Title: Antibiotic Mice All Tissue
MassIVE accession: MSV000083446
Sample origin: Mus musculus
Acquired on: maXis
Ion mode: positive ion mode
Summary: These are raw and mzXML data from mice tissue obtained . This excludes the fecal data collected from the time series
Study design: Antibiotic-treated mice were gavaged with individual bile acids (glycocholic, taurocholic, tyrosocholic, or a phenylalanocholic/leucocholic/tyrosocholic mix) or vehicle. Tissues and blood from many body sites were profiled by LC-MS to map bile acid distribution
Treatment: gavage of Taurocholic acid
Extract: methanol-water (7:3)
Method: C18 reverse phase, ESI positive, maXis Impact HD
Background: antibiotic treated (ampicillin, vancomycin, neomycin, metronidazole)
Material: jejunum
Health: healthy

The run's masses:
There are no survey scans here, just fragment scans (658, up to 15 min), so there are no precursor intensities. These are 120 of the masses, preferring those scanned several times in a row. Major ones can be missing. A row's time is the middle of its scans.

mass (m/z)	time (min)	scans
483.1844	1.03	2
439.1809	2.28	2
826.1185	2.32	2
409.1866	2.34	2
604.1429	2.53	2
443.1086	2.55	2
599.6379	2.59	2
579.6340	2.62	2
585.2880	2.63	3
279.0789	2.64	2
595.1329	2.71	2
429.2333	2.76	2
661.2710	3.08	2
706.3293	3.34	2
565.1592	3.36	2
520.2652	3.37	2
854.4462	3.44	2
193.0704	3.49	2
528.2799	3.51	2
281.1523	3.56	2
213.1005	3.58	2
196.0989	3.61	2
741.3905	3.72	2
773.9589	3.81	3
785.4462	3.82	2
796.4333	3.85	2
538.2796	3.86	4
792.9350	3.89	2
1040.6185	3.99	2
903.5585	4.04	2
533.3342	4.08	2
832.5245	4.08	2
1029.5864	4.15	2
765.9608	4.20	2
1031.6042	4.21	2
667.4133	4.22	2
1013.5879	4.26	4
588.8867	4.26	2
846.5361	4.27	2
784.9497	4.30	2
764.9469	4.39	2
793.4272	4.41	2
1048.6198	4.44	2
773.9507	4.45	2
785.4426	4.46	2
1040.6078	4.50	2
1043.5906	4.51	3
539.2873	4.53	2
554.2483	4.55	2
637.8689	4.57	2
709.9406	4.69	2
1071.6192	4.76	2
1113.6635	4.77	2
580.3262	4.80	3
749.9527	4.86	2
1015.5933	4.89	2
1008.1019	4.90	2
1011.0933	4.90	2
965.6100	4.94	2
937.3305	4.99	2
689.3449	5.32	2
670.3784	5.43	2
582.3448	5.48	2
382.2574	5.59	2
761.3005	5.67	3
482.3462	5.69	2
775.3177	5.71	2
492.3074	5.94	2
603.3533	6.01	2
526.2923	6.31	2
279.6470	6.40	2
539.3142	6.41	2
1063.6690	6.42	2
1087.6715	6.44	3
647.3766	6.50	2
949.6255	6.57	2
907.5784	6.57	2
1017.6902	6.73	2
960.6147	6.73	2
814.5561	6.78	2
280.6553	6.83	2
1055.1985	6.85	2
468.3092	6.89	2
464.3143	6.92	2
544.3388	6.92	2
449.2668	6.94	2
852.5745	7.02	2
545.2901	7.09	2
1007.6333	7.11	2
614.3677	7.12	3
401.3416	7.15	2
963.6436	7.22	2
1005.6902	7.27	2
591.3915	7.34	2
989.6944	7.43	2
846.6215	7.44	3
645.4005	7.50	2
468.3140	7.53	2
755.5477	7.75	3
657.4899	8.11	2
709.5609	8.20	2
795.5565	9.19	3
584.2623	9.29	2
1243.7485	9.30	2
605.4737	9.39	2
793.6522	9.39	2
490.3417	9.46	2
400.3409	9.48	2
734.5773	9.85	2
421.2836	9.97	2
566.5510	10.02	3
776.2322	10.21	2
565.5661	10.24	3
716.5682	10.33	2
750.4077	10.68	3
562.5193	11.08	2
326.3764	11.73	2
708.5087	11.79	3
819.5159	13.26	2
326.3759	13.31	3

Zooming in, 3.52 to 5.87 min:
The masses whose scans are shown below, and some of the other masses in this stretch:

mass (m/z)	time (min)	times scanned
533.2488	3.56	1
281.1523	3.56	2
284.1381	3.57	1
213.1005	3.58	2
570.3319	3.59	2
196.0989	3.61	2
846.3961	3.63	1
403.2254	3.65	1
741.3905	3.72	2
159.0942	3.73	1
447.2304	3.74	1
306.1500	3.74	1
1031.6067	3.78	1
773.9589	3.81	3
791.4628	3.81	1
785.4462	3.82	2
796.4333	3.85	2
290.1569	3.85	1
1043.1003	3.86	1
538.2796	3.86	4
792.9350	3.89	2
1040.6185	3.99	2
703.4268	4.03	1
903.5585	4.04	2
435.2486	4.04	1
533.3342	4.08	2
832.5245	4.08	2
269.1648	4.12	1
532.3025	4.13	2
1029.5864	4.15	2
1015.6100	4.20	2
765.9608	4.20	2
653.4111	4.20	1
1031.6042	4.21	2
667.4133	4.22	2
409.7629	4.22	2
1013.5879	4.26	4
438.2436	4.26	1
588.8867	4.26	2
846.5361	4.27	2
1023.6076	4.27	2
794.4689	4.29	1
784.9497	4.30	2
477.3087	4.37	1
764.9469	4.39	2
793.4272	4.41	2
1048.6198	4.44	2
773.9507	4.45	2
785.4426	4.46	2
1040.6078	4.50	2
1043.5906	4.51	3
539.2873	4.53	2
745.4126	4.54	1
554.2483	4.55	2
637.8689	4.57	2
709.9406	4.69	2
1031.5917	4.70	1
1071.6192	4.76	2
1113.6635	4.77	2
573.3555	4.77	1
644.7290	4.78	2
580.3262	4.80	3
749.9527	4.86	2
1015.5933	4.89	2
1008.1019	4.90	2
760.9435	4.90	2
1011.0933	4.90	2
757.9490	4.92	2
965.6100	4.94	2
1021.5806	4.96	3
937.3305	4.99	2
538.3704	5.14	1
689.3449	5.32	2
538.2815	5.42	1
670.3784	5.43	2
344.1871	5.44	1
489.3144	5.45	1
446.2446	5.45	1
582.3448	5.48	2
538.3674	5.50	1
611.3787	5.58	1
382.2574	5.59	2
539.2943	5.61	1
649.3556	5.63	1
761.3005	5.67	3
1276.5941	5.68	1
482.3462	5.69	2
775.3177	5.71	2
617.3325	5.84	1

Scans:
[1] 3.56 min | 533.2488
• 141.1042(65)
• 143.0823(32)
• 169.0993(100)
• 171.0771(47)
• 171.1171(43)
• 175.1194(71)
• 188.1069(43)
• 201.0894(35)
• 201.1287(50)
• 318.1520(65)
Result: Unknown.

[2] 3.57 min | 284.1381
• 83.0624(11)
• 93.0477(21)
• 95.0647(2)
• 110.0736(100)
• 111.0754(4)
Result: Ion formula probably C11H18N5O4+. This ion alone may not settle the call.
Peaks:
  83.0624: C4H7N2+

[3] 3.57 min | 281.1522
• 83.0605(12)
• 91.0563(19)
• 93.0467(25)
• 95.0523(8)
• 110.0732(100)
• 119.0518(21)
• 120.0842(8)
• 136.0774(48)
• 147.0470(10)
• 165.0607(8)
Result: Ranked ion formulas (unconfirmed): C11H25N2O4S+ 0.12. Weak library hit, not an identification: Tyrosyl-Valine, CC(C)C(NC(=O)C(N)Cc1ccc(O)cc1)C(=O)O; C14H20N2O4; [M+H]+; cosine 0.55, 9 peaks.

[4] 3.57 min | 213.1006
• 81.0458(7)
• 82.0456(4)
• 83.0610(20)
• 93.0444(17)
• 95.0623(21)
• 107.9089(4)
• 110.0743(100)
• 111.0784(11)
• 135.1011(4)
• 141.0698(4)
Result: Tentatively Histidylglycine, NC(Cc1c[nH]cn1)C(=O)NCC(=O)O or a related isomer (C8H12N4O3, [M+H]+).
Peaks:
  95.0623: C5H7N2+
  93.0444: C5H5N2+
  83.0610: C4H7N2+
  81.0458: C4H5N2+

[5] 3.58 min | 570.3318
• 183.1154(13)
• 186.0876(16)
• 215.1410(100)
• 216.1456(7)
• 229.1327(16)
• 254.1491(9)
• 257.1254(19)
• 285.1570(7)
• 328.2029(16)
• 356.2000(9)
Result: Likely formula C25H43N7O8 ([M+H]+, ion C25H44N7O8+).
Peaks:
  215.1410: C10H19N2O3+
  186.0876: C7H12N3O3+

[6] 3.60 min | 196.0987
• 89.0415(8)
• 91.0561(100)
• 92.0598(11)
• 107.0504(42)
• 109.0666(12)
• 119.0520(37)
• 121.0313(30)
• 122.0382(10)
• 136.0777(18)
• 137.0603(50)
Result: [M+H]+ of C10H13NO3; probably Tyrosine methyl ester, COC(=O)C(N)Cc1ccc(O)cc1 or a near isomer.
Peaks:
  137.0603: C8H9O2+
  136.0777: C8H10NO+
  109.0666: C7H9O+
  107.0504: C7H7O+
  91.0561: C7H7+
Chance of each structure for C10H13NO3 [M+H]+:
  Tyrosine methyl ester, COC(=O)C(N)Cc1ccc(O)cc1 (29%)
  none of these (71%)

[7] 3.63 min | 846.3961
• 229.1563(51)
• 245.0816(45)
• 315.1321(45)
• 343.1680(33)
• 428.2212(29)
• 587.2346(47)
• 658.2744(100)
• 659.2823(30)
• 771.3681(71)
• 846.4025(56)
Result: Precursor loses C2H5NO2 to 771.3681.

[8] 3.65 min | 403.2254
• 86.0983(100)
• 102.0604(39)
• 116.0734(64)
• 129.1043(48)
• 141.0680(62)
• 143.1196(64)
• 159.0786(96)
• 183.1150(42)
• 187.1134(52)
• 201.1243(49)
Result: Low-mass fragments fit 86.0983 C5H12N+. Possible markers: 86.0983 (leucine or isoleucine immonium).

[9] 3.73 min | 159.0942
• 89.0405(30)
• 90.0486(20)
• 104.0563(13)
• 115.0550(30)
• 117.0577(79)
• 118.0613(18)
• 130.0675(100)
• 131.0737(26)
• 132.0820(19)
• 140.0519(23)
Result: Not annotated.

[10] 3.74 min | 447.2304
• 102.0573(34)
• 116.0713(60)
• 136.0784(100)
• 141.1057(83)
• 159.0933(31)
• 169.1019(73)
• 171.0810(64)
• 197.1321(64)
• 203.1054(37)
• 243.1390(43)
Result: Low-mass fragments fit 116.0713 C5H10NO2+.

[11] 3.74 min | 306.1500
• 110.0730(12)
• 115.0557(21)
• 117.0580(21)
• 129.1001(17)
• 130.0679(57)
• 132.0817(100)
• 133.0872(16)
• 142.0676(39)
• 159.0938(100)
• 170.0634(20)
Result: Unknown.

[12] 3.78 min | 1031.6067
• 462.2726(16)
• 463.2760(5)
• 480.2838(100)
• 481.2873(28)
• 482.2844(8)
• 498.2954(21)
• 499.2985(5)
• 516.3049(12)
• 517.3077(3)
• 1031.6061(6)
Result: The ion is C52H91N2O14S2+. Likely class: Steroids and steroid derivatives.

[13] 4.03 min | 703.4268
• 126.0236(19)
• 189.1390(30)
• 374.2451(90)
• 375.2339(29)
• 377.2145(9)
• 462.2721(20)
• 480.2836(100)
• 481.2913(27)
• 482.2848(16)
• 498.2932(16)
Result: No confident match or formula.

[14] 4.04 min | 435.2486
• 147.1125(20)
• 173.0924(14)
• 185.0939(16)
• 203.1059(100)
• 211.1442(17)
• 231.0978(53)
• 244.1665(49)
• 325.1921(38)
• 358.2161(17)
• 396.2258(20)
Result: Ranked ion formulas (unconfirmed): C23H35N2O6+ 0.26.

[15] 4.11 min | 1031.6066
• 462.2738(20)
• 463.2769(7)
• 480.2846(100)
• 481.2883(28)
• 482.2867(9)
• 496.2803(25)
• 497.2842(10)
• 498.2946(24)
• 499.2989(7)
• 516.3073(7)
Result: The ion is C52H91N2O14S2+. Likely class: Steroids and steroid derivatives.

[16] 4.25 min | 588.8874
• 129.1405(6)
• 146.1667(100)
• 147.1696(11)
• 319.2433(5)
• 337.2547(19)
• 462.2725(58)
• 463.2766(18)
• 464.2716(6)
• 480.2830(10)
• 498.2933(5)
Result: Low-mass fragments fit 146.1667 C7H20N3+, 129.1405 C7H17N2+.

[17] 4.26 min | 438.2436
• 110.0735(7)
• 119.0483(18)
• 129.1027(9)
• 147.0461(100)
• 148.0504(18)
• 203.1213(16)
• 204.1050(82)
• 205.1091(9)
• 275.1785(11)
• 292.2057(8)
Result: [M+H]+ of C25H31N3O4, probably Dicoumaroyl Spermidine, O=C(C=Cc1ccc(O)cc1)NCCCCNCCCNC(=O)C=Cc1ccc(O)cc1.
Peaks:
  204.1050: C12H14NO2+
  147.0461: C9H7O2+ coumaroyl acylium
  129.1027: C6H13N2O+
Chance of each structure for C25H31N3O4 [M+H]+:
  Dicoumaroyl Spermidine, O=C(C=Cc1ccc(O)cc1)NCCCCNCCCNC(=O)C=Cc1ccc(O)cc1 (74%)
  O=C1CC(c2ccc(O)cc2)NCCCN(C(=O)C=Cc2ccc(O)cc2)CCCCN1 (7%)
  none of these (19%)

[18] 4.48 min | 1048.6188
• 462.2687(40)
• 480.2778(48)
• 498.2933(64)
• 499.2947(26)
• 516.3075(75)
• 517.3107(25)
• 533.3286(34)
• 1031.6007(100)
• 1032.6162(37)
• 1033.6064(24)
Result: The ion is C52H94N3O14S2+. This ion alone may not settle the call.
Peaks:
  1031.6007: C52H91N2O14S2+

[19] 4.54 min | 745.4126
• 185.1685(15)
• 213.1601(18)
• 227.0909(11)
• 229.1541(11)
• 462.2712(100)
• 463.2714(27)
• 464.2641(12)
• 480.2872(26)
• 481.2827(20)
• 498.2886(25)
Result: Unknown.

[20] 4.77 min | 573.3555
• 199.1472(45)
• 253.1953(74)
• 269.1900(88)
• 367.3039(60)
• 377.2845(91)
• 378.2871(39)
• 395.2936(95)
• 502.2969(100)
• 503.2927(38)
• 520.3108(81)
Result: Ion formula probably C29H53N2O7S+. This ion alone may not settle the call.
Peaks:
  520.3108: C29H46NO5S+
  503.2927: C28H43N2O4S+
  502.2969: C29H44NO4S+
  253.1953: C19H25+

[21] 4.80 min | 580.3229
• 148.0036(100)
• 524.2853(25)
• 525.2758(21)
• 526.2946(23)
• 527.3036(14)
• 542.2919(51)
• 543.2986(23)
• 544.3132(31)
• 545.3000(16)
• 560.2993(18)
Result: Likely formula C29H51NO7S ([M+Na]+, ion C29H51NNaO7S+). Likely class: Steroids and steroid derivatives. This scan alone may not settle the call.
Chance of each structure for C29H51NO7S [M+Na]+:
  CC(CCCC(C)C1CCC2C3C(O)CC4CC(O)CCC4(C)C3CC(O)C12C)C(=O)NCCS(=O)(=O)O (7%)
  CC(CCCC(C)C1CCC2C3C(O)CC4CC(O)CC(O)C4(C)C3CCC12C)C(=O)NCCS(=O)(=O)O (4%)
  none of these (89%)

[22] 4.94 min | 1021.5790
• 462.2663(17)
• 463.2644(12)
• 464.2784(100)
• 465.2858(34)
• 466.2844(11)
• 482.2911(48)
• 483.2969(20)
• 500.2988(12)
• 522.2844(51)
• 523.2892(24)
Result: Ion formula probably C52H90N2NaO12S2+.

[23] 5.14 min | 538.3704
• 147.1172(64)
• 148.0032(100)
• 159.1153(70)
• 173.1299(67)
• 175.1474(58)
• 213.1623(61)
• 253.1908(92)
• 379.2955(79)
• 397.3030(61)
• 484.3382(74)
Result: Precursor loses 3 H2O to 484.3382.

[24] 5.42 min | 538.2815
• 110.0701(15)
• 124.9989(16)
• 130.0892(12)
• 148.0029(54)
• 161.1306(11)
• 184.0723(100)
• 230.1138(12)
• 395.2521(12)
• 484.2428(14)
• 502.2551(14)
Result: Unassigned.

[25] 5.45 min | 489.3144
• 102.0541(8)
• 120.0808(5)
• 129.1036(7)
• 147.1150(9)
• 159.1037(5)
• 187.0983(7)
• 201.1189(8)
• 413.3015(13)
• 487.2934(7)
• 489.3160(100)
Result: Low-mass fragments fit 102.0541 C4H8NO2+. Ranked ion formulas (unconfirmed): C28H45N2O3S+ 0.09.

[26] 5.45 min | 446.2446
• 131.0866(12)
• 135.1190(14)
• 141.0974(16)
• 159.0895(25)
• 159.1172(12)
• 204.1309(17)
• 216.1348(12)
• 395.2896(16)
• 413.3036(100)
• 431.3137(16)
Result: Low-mass fragments fit 135.1190 C10H15+.

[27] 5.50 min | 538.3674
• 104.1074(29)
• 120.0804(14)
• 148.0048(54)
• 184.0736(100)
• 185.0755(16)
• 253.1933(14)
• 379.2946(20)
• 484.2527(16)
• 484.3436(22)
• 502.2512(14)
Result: Low-mass fragments fit 104.1074 C5H14NO+. Possible markers: 104.1074 (choline).

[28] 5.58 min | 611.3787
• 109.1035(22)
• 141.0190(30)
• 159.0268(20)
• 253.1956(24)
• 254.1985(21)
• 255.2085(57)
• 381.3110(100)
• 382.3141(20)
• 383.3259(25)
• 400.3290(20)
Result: Low-mass fragments fit 109.1035 C8H13+.

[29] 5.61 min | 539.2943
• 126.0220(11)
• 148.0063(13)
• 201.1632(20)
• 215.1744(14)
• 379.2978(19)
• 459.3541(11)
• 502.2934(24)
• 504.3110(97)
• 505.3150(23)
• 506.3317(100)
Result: Not annotated.

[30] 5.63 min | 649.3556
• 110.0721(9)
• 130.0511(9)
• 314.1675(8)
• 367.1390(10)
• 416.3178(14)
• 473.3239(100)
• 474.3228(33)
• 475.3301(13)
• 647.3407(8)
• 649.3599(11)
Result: Ion formula probably C33H54NaO11+.
Peaks:
  649.3599: precursor
  473.3239: C27H46NaO5+

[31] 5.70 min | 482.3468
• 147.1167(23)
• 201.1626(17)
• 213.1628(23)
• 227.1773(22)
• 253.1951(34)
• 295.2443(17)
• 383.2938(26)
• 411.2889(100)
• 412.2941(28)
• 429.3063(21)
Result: The ion is C27H48NO6+. Likely class: Steroids and steroid derivatives.
Peaks:
  429.3063: C27H41O4+
  411.2889: C27H39O3+
  383.2938: C26H39O2+
  253.1951: C19H25+
  213.1628: C16H21+
  201.1626: C15H21+
  147.1167: C11H15+

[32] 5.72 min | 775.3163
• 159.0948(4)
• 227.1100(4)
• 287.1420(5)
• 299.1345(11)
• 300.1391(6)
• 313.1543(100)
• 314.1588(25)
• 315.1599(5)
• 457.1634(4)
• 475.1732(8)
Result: Likely formula C40H46N4O12 ([M+H]+, ion C40H47N4O12+). Likely class: Tetrapyrroles and derivatives.

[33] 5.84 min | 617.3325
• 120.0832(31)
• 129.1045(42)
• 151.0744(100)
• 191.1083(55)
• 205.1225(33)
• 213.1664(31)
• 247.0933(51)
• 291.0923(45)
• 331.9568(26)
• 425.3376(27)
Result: Low-mass fragments fit 129.1045 C6H13N2O+.

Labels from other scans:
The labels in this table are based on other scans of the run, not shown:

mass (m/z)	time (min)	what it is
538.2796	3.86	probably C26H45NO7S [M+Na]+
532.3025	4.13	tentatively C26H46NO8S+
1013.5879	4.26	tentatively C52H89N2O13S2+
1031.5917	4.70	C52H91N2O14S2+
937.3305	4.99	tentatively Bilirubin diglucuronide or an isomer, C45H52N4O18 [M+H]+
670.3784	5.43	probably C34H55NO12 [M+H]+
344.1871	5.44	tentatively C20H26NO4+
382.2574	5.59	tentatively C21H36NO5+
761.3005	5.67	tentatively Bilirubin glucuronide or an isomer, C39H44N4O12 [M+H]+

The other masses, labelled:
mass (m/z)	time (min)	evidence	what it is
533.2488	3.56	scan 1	unknown
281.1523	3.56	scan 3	unknown
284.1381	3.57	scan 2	tentatively C11H18N5O4+
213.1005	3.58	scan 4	tentatively Histidylglycine or an isomer, C8H12N4O3 [M+H]+
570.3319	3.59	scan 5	probably C25H43N7O8 [M+H]+
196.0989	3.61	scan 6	likely Tyrosine methyl ester or an isomer, C10H13NO3 [M+H]+
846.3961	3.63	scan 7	unknown
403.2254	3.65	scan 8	unknown
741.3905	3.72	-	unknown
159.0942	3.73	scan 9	unknown
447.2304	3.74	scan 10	unknown
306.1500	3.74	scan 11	unknown
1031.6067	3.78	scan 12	C52H91N2O14S2+
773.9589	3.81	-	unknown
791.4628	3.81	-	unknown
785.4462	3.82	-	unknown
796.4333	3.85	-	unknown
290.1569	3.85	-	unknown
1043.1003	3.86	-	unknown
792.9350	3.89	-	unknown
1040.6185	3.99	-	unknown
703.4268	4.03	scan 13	unknown
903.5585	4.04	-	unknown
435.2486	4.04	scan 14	unknown
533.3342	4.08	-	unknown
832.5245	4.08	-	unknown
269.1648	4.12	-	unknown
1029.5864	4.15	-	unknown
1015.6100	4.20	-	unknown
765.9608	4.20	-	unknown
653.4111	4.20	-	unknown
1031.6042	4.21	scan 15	C52H91N2O14S2+
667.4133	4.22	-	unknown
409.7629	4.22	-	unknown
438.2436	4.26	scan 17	likely Dicoumaroyl Spermidine, C25H31N3O4 [M+H]+
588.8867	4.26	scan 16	unknown
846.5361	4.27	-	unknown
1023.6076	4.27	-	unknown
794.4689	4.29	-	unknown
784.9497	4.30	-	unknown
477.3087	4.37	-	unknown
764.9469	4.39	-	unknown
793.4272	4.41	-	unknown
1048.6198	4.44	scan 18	probably C52H94N3O14S2+
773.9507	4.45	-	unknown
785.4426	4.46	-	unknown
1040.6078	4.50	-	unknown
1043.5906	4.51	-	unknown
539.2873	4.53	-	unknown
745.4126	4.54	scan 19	unknown
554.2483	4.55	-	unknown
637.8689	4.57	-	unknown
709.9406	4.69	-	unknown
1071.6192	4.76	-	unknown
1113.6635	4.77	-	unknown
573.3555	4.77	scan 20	tentatively C29H53N2O7S+
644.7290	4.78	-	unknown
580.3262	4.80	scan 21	probably C29H51NO7S [M+Na]+
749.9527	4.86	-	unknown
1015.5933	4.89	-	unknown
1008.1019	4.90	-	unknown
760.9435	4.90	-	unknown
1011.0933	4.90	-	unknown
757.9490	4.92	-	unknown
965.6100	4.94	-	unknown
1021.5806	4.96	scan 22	tentatively C52H90N2NaO12S2+
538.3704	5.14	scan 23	unknown
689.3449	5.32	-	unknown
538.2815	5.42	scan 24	unknown
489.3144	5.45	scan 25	unknown
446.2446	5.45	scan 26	unknown
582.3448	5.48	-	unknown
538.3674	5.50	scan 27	unknown
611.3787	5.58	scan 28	unknown
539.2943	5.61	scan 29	unknown
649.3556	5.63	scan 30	tentatively C33H54NaO11+
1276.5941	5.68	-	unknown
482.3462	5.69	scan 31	C27H48NO6+
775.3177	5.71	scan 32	probably C40H46N4O12 [M+H]+
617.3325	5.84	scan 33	unknown